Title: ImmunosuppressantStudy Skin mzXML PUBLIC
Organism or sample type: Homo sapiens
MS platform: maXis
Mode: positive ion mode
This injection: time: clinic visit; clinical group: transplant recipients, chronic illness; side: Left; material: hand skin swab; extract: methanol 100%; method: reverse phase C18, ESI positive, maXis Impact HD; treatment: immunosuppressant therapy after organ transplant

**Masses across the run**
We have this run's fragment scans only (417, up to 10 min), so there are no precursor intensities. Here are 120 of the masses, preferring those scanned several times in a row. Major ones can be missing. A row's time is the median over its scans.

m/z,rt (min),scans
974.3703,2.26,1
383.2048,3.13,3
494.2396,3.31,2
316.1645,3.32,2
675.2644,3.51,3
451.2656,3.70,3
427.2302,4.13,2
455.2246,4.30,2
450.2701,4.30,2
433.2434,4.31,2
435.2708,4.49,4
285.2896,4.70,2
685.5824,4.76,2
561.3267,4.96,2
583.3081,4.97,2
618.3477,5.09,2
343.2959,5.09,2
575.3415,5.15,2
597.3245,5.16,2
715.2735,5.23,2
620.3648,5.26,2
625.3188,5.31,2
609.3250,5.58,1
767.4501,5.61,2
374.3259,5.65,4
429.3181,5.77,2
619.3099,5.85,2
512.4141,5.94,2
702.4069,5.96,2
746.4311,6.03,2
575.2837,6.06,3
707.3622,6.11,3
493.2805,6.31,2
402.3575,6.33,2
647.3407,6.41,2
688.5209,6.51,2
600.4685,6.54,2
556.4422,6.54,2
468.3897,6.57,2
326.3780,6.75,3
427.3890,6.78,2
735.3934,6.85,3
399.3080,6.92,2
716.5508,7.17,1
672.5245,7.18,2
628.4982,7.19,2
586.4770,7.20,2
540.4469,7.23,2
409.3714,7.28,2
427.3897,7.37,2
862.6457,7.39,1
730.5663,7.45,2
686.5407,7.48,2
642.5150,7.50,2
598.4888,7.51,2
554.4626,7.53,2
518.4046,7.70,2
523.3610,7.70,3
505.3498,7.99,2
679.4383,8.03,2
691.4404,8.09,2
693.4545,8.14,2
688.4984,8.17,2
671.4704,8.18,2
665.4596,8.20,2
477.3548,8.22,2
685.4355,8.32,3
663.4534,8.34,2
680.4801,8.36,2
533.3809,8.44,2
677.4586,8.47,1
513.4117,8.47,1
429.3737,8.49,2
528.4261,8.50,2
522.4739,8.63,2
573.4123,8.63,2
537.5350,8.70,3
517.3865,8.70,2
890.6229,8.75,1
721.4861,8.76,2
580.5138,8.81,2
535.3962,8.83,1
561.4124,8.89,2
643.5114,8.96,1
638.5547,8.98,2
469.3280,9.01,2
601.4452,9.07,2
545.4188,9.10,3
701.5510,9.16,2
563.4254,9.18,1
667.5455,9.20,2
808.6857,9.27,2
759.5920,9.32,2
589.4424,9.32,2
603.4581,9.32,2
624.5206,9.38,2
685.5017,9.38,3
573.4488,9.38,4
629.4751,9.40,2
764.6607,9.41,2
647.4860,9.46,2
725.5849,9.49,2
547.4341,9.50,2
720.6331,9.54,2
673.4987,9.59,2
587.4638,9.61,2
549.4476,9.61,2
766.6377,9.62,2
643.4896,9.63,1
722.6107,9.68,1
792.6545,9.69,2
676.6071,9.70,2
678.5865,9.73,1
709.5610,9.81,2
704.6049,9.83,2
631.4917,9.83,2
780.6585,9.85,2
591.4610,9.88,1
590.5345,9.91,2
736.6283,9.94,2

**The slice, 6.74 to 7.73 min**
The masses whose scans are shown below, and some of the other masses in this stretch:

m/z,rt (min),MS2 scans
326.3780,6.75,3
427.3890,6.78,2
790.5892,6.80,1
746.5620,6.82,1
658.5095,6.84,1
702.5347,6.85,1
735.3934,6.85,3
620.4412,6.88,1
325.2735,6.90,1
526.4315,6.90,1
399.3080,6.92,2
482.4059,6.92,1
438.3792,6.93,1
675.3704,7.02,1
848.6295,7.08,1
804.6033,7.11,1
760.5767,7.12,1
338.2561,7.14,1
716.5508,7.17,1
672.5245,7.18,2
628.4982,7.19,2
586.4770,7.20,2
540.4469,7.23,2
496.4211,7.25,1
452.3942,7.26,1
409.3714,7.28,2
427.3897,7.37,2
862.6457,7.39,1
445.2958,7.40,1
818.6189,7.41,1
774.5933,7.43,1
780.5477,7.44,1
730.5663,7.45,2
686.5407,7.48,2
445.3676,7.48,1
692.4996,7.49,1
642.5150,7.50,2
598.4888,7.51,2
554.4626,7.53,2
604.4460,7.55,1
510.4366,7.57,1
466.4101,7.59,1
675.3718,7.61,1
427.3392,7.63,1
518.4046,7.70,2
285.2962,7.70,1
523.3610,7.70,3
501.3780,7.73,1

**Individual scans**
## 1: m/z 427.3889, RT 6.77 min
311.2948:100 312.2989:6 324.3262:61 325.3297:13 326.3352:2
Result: [M+H]+ of C25H50N2O3; a weak lead is carboxymethyl-dimethyl-[3-(octadecanoylamino)propyl]azanium, CCCCCCCCCCCCCCCCCC(=O)NCCC[N+](C)(C)CC(=O)[O-] or something close to it.
Annotated peaks:
324.3262: C21H42NO+
311.2948: C20H39O2+

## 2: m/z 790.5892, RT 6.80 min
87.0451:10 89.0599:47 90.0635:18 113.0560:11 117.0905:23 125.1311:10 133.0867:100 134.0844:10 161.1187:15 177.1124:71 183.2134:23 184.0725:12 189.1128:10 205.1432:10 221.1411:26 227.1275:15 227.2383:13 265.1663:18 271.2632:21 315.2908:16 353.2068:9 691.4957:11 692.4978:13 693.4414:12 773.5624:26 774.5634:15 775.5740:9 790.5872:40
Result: Tentative composition C39H84NO14+.
Annotated peaks:
790.5872: C39H84NO14+ precursor
773.5624: C39H81O14+
692.4978: C36H70NO11+
691.4957: C37H71O11+
315.2908: C19H39O3+
271.2632: C17H35O2+
265.1663: C12H25O6+
227.2383: C15H31O+
227.1275: C12H19O4+
221.1411: C13H19NO2+•
205.1432: C10H21O4+
189.1128: C9H17O4+
177.1124: C8H17O4+
133.0867: C6H13O3+
117.0905: C6H13O2+
89.0599: C4H9O2+
87.0451: C4H7O2+

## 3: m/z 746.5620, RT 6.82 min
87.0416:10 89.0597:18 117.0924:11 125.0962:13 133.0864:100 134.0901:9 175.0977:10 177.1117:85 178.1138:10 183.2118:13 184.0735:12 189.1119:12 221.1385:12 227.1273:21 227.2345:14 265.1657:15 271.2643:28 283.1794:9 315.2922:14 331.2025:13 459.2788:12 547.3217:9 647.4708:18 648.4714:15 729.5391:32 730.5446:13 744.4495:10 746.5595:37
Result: Likely formula C37H76O13 ([M+NH4]+, ion C37H80NO13+).
Candidates for C37H76O13 [M+NH4]+, with the chance of each:
CCCCCCCCCCCCCOCCOCCOCCOCCOCCOCCOCCOCCOCCOCCOCCOCCO (0.31)
CC(C)CCCCCCCCCCOCCOCCOCCOCCOCCOCCOCCOCCOCCOCCOCCOCCO (0.10)
something else (0.59)
Annotated peaks:
746.5595: C37H80NO13+ precursor
729.5391: C37H77O13+
648.4714: C34H66NO10+
647.4708: C35H67O10+
459.2788: C20H43O11+
315.2922: C22H37N+•
271.2643: C17H35O2+
265.1657: C12H25O6+
227.1273: C12H19O4+
221.1385: C10H21O5+
189.1119: C9H17O4+
183.2118: C13H27+
177.1117: C8H17O4+
175.0977: C8H15O4+
133.0864: C6H13O3+
125.0962: C8H13O+
89.0597: C4H9O2+

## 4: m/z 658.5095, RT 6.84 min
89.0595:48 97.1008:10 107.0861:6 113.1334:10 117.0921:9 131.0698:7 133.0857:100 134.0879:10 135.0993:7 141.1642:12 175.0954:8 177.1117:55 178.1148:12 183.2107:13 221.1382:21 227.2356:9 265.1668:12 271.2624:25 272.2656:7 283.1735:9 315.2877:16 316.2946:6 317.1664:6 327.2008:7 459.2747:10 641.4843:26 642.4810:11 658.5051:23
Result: [M+NH4]+ of C33H68O11; a weak lead is C13-Alcohol-10-ethoxylate, CCCCCCCCCCCCCOCCOCCOCCOCCOCCOCCOCCOCCOCCOCCO or something close to it.
Candidates for C33H68O11 [M+NH4]+, with the chance of each:
C13-Alcohol-10-ethoxylate, CCCCCCCCCCCCCOCCOCCOCCOCCOCCOCCOCCOCCOCCOCCO (0.40)
CC(C)CCCCCCCCCCOCCOCCOCCOCCOCCOCCOCCOCCOCCOCCO (0.07)
something else (0.53)
Annotated peaks:
658.5051: C33H72NO11+ precursor
642.4810: C32H68NO11+
641.4843: C33H69O11+
327.2008: C14H31O8+
315.2877: C19H39O3+
283.1735: C12H27O7+
271.2624: C17H35O2+
265.1668: C15H23NO3+•
227.2356: C15H31O+
221.1382: C10H21O5+
183.2107: C13H27+
177.1117: C8H17O4+
175.0954: C8H15O4+
141.1642: C10H21+
133.0857: C6H13O3+
131.0698: C6H11O3+
113.1334: C8H17+
107.0861: C8H11+
97.1008: C7H13+
89.0595: C4H9O2+

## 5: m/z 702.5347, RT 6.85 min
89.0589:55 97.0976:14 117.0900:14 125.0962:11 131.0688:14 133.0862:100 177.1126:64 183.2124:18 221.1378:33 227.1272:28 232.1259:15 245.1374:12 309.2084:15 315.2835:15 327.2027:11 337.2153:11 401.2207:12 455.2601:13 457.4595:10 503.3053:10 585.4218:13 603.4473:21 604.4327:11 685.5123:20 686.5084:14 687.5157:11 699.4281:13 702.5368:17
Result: Likely formula C35H72O12 ([M+NH4]+, ion C35H76NO12+).
Candidates for C35H72O12 [M+NH4]+, with the chance of each:
CCCCCCCCCCCCCOCCOCCOCCOCCOCCOCCOCCOCCOCCOCCOCCO (0.21)
CC(C)CCCCCCCCCCOCCOCCOCCOCCOCCOCCOCCOCCOCCOCCOCCO (0.04)
something else (0.75)
Annotated peaks:
702.5368: C35H76NO12+ precursor
686.5084: C34H72NO12+
685.5123: C35H73O12+
603.4473: C33H63O9+
585.4218: C29H61O11+
503.3053: C22H47O12+
457.4595: C29H61O3+
337.2153: C23H29O2+
327.2027: C14H31O8+
309.2084: C21H27NO+•
245.1374: C12H21O5+
232.1259: C18H16+•
227.1272: C12H19O4+
221.1378: C10H21O5+
177.1126: C8H17O4+
133.0862: C6H13O3+
125.0962: C8H13O+
89.0589: C4H9O2+

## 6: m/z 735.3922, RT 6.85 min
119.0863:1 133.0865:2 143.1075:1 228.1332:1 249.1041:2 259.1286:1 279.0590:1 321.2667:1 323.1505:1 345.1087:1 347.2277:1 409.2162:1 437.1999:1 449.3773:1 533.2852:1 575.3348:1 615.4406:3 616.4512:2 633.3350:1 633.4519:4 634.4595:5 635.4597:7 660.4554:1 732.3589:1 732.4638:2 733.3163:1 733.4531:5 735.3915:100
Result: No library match. No formula scored well. Small ions: 143.1075 C8H15O2+, 133.0865 C6H13O3+, 119.0863 C9H11+.

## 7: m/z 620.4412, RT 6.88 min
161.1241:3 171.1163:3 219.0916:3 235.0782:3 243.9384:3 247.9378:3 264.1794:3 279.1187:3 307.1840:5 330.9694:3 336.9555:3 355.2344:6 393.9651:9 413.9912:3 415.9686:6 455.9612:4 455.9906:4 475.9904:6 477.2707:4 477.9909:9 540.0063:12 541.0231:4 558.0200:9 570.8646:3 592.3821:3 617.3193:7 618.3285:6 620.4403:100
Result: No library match. No formula scored well. Small ions: 171.1163 C13H15+.

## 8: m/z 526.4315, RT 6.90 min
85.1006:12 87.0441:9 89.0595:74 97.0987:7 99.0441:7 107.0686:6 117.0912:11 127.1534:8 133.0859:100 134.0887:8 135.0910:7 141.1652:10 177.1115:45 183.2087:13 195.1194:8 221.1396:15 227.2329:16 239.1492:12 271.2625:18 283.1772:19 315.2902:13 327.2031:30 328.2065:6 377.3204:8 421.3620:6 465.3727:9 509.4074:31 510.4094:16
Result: Tentative composition C27H60NO8+. A better scan would help confirm this.
Annotated peaks:
509.4074: C27H57O8+
327.2031: C14H31O8+
271.2625: C17H35O2+
239.1492: C10H23O6+
117.0912: C6H13O2+
99.0441: C5H7O2+
87.0441: C4H7O2+
85.1006: C6H13+

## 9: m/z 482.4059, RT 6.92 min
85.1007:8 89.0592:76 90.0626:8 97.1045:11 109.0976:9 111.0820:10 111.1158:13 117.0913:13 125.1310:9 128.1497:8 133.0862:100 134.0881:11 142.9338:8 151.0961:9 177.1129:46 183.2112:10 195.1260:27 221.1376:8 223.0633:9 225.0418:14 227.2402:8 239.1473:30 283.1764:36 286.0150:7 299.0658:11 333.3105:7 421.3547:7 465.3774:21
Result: The ion is C25H56NO7+. A better scan would help confirm this.
Annotated peaks:
465.3774: C25H53O7+
421.3547: C23H49O6+
283.1764: C12H27O7+
195.1260: C11H17NO2+•
183.2112: C13H27+
151.0961: C6H15O4+
117.0913: C6H13O2+
85.1007: C6H13+

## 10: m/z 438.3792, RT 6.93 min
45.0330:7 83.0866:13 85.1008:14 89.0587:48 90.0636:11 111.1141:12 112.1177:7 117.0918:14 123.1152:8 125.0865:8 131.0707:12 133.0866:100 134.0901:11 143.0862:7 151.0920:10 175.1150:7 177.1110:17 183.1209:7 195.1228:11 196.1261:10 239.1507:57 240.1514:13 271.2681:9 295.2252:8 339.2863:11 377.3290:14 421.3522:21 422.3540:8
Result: Likely formula C23H48O6 ([M+NH4]+, ion C23H52NO6+).
Candidates for C23H48O6 [M+NH4]+, with the chance of each:
2-[2-[2-[2-(2-tridecoxyethoxy)ethoxy]ethoxy]ethoxy]ethanol, CCCCCCCCCCCCCOCCOCCOCCOCCOCCO (0.38)
CCCCCCCC(CCCCC)OCCOCCOCCOCCOCCO (0.03)
something else (0.59)
Annotated peaks:
421.3522: C23H49O6+
195.1228: C8H19O5+
143.0862: C11H11+
131.0707: C6H11O3+
117.0918: C6H13O2+
85.1008: C6H13+
83.0866: C6H11+
45.0330: C2H5O+

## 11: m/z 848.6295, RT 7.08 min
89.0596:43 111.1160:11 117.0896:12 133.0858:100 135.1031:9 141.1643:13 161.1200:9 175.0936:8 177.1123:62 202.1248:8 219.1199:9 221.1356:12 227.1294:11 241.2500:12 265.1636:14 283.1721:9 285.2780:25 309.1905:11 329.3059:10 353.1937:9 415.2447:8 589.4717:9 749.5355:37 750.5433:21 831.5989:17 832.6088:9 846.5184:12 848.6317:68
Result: [M+NH4]+ of C42H86O15; probably CCCCCCCCCCCCCCOCCOCCOCCOCCOCCOCCOCCOCCOCCOCCOCCOCCOCCOCCO or a near isomer. Class: Organooxygen compounds.
Annotated peaks:
848.6317: C42H90NO15+ precursor
831.5989: C42H87O15+
353.1937: C19H29O6+
329.3059: C20H41O3+
309.1905: C14H29O7+
285.2780: C18H37O2+
265.1636: C12H25O6+
227.1294: C12H19O4+
177.1123: C8H17O4+
141.1643: C10H21+
133.0858: C6H13O3+
111.1160: C8H15+
89.0596: C4H9O2+

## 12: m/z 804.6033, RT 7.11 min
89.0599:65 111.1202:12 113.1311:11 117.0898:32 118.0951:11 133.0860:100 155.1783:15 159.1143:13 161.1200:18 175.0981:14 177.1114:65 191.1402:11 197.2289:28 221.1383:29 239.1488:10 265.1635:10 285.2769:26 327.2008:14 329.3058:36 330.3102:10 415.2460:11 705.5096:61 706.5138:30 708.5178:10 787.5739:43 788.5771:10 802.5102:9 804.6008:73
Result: Tentative composition C40H86NO14+.
Annotated peaks:
804.6008: C40H86NO14+ precursor
787.5739: C40H83O14+
415.2460: C25H35O5+
329.3058: C20H41O3+
327.2008: C14H31O8+
265.1635: C12H25O6+
239.1488: C10H23O6+
221.1383: C10H21O5+
177.1114: C8H17O4+
175.0981: C11H13NO+•
161.1200: C11H15N+•
133.0860: C6H13O3+
89.0599: C4H9O2+

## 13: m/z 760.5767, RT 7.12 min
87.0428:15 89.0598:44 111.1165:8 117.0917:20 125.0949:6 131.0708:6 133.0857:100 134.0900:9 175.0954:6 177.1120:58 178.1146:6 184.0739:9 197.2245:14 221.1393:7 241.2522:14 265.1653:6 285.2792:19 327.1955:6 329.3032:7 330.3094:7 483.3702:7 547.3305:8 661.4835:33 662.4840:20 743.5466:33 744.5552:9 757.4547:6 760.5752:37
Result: The ion is C38H82NO13+.
Annotated peaks:
760.5752: C38H82NO13+ precursor
662.4840: C35H68NO10+
547.3305: C24H51O13+
329.3032: C20H41O3+
327.1955: C21H27O3+
285.2792: C18H37O2+
265.1653: C12H25O6+
241.2522: C16H33O+
221.1393: C10H21O5+
177.1120: C8H17O4+
175.0954: C8H15O4+
133.0857: C6H13O3+
131.0708: C6H11O3+
117.0917: C6H13O2+
111.1165: C8H15+
89.0598: C4H9O2+

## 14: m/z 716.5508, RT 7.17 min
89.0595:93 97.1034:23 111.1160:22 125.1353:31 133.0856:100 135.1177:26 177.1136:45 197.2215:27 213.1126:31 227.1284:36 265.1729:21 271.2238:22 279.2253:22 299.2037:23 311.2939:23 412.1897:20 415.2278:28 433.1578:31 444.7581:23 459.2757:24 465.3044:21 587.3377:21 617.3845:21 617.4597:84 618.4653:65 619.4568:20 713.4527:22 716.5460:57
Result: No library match. No formula scored well. Small ions: 135.1177 C10H15+, 111.1160 C8H15+, 89.0595 C4H9O2+.

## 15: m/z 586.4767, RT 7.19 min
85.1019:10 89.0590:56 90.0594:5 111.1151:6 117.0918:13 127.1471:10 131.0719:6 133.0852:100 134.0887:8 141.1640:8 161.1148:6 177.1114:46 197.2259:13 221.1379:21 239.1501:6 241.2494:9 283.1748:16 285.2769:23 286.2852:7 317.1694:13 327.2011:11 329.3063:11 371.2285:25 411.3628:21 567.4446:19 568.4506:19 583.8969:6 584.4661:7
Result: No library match. No formula scored well. Small ions: 141.1640 C10H21+, 117.0918 C6H13O2+, 89.0590 C4H9O2+, 85.1019 C6H13+.

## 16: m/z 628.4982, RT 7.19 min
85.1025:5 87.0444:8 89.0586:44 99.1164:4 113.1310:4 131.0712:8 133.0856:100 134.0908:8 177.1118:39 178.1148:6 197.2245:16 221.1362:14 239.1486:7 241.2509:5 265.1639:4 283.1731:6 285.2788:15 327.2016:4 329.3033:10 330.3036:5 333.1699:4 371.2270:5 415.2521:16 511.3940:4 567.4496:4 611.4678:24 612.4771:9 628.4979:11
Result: Likely formula C32H66O10 ([M+NH4]+, ion C32H70NO10+).
Candidates for C32H66O10 [M+NH4]+, with the chance of each:
CCCCCCCCCCCCCCOCCOCCOCCOCCOCCOCCOCCOCCOCCO (0.47)
something else (0.53)
Annotated peaks:
628.4979: C32H70NO10+ precursor
567.4496: C30H63O9+
415.2521: C18H39O10+
371.2270: C16H35O9+
329.3033: C20H41O3+
285.2788: C18H37O2+
265.1639: C12H25O6+
239.1486: C10H23O6+
177.1118: C8H17O4+
133.0856: C6H13O3+
131.0712: C6H11O3+
87.0444: C4H7O2+

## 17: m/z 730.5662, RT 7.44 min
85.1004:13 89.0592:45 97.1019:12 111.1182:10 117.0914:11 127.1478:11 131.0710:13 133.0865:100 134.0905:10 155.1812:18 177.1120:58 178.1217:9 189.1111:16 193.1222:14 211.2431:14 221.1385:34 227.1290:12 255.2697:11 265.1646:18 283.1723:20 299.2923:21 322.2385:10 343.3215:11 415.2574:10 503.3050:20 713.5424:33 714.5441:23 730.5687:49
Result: Likely formula C37H76O12 ([M+NH4]+, ion C37H80NO12+). Class: Organooxygen compounds.
Candidates for C37H76O12 [M+NH4]+, with the chance of each:
CCCCCCCCCCCCCCCOCCOCCOCCOCCOCCOCCOCCOCCOCCOCCOCCO (0.44)
something else (0.56)
Annotated peaks:
730.5687: C37H80NO12+ precursor
713.5424: C37H77O12+
503.3050: C22H47O12+
343.3215: C21H43O3+
322.2385: C19H32NO3+
265.1646: C12H25O6+
255.2697: C17H35O+
227.1290: C12H19O4+
221.1385: C10H21O5+
211.2431: C15H31+
193.1222: C12H17O2+
189.1111: C9H17O4+
178.1217: C11H16NO+
177.1120: C8H17O4+
133.0865: C6H13O3+
131.0710: C6H11O3+
127.1478: C9H19+
117.0914: C6H13O2+
97.1019: C7H13+
89.0592: C4H9O2+
85.1004: C6H13+

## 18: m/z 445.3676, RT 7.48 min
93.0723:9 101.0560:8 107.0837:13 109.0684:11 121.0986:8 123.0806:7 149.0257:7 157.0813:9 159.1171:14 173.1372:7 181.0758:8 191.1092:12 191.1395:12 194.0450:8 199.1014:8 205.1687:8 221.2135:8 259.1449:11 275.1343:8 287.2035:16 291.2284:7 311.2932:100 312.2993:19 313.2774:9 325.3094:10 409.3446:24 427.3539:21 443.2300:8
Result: The ion is C29H49O3+.
Annotated peaks:
409.3446: C29H45O+
325.3094: C21H41O2+
311.2932: C20H39O2+
159.1171: C12H15+
123.0806: C8H11O+

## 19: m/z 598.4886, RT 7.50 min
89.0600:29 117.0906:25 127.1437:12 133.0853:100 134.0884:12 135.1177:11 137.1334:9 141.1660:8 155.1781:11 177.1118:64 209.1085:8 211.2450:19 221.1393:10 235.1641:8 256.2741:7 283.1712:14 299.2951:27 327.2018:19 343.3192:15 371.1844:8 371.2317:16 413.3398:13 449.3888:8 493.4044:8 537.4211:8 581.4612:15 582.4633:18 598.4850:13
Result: Likely formula C31H64O9 ([M+NH4]+, ion C31H68NO9+).
Candidates for C31H64O9 [M+NH4]+, with the chance of each:
CCCCCCCCCCCCCCCOCCOCCOCCOCCOCCOCCOCCOCCO (0.21)
something else (0.79)
Annotated peaks:
598.4850: C31H68NO9+ precursor
581.4612: C31H65O9+
327.2018: C14H31O8+
299.2951: C19H39O2+
137.1334: C10H17+
135.1177: C10H15+
117.0906: C6H13O2+

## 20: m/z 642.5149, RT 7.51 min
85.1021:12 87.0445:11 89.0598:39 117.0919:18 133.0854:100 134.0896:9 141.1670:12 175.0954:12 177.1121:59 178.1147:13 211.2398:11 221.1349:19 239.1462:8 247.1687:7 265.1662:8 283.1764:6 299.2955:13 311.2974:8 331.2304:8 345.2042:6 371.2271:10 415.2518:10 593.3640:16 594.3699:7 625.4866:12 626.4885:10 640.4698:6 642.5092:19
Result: Likely formula C33H68O10 ([M+NH4]+, ion C33H72NO10+). Class: Organooxygen compounds.
Candidates for C33H68O10 [M+NH4]+, with the chance of each:
CCCCCCCCCCCCCCCOCCOCCOCCOCCOCCOCCOCCOCCOCCO (0.51)
something else (0.49)
Annotated peaks:
642.5092: C33H72NO10+ precursor
625.4866: C33H69O10+
415.2518: C18H39O10+
371.2271: C16H35O9+
299.2955: C19H39O2+
283.1764: C12H27O7+
265.1662: C12H25O6+
247.1687: C16H23O2+
177.1121: C8H17O4+
133.0854: C6H13O3+
117.0919: C6H13O2+
89.0598: C4H9O2+
87.0445: C4H7O2+
85.1021: C6H13+

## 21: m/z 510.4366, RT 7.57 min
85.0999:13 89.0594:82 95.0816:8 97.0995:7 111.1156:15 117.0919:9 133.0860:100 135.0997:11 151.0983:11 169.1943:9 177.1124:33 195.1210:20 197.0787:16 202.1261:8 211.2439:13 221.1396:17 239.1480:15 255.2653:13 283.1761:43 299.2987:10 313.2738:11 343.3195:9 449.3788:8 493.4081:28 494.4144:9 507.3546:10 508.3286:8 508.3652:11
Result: Likely formula C27H56O7 ([M+NH4]+, ion C27H60NO7+). Class: Organooxygen compounds.
Candidates for C27H56O7 [M+NH4]+, with the chance of each:
CCCCCCCCCCCCCCCOCCOCCOCCOCCOCCOCCO (0.50)
something else (0.50)
Annotated peaks:
493.4081: C27H57O7+
283.1761: C12H27O7+
239.1480: C10H23O6+
169.1943: C12H25+
151.0983: C9H13NO+•
117.0919: C6H13O2+

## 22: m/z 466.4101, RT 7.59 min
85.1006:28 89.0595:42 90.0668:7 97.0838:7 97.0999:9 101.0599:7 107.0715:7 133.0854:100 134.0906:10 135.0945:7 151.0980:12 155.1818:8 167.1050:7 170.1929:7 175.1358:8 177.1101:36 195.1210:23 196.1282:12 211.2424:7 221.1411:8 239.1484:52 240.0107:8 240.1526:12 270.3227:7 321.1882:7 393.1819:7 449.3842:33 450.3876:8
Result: Tentative composition C25H56NO6+. The call may need more than this one scan.
Candidates for C25H52O6 [M+NH4]+, with the chance of each:
CCCCCCCCCCCCCCCOCCOCCOCCOCCOCCO (0.15)
something else (0.85)
Annotated peaks:
449.3842: C25H53O6+
239.1484: C10H23O6+
211.2424: C15H31+
101.0599: C5H9O2+
85.1006: C6H13+

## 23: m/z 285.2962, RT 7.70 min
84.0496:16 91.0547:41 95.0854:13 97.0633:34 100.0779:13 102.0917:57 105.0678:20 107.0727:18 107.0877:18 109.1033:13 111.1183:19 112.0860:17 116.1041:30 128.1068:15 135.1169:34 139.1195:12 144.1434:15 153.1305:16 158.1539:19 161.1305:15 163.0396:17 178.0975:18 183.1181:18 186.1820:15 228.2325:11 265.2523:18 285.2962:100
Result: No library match. No formula scored well.

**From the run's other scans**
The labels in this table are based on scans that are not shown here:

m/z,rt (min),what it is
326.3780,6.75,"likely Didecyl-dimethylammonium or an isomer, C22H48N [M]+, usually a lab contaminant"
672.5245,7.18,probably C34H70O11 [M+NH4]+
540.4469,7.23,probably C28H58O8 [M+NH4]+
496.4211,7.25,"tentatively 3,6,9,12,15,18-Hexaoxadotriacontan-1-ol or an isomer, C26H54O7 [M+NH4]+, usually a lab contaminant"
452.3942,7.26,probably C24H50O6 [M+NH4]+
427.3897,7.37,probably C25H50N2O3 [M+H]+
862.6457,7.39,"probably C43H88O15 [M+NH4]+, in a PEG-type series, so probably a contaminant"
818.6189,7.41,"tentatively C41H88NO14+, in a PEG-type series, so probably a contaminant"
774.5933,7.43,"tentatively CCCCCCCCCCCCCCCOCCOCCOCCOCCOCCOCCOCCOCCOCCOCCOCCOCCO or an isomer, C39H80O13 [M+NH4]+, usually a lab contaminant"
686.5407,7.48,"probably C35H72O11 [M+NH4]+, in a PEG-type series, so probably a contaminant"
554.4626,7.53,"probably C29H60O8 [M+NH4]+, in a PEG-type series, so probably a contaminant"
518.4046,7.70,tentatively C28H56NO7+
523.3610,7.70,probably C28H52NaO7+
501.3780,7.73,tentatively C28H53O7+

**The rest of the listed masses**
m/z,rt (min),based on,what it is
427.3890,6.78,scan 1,"tentatively carboxymethyl-dimethyl-[3-(octadecanoylamino)propyl]azanium or an isomer, C25H50N2O3 [M+H]+, usually a lab contaminant"
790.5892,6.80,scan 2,tentatively C39H84NO14+
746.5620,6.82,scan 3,probably C37H76O13 [M+NH4]+
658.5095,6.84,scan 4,"tentatively C13-Alcohol-10-ethoxylate or an isomer, C33H68O11 [M+NH4]+, usually a lab contaminant"
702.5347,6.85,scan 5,probably C35H72O12 [M+NH4]+
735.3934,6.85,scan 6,no label
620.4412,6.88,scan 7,no label
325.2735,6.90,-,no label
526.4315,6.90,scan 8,tentatively C27H60NO8+
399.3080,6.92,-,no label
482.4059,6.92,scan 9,probably C25H56NO7+
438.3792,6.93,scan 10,probably C23H48O6 [M+NH4]+
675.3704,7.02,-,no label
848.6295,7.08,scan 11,"likely CCCCCCCCCCCCCCOCCOCCOCCOCCOCCOCCOCCOCCOCCOCCOCCOCCOCCOCCO or an isomer, C42H86O15 [M+NH4]+, usually a lab contaminant"
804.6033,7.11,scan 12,tentatively C40H86NO14+
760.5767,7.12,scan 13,C38H82NO13+
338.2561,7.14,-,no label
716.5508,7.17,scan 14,no label
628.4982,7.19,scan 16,probably C32H66O10 [M+NH4]+
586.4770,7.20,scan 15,no label
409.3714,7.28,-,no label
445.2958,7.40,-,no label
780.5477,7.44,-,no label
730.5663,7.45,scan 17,"probably C37H76O12 [M+NH4]+, in a PEG-type series, so probably a contaminant"
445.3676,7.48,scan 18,C29H49O3+
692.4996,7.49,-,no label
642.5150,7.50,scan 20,"probably C33H68O10 [M+NH4]+, in a PEG-type series, so probably a contaminant"
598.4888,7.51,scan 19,"probably C31H64O9 [M+NH4]+, in a PEG-type series, so probably a contaminant"
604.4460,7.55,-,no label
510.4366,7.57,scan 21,"probably C27H56O7 [M+NH4]+, in a PEG-type series, so probably a contaminant"
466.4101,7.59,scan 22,"tentatively C25H56NO6+, in a PEG-type series, so probably a contaminant"
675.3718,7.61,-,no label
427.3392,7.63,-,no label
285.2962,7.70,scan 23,no label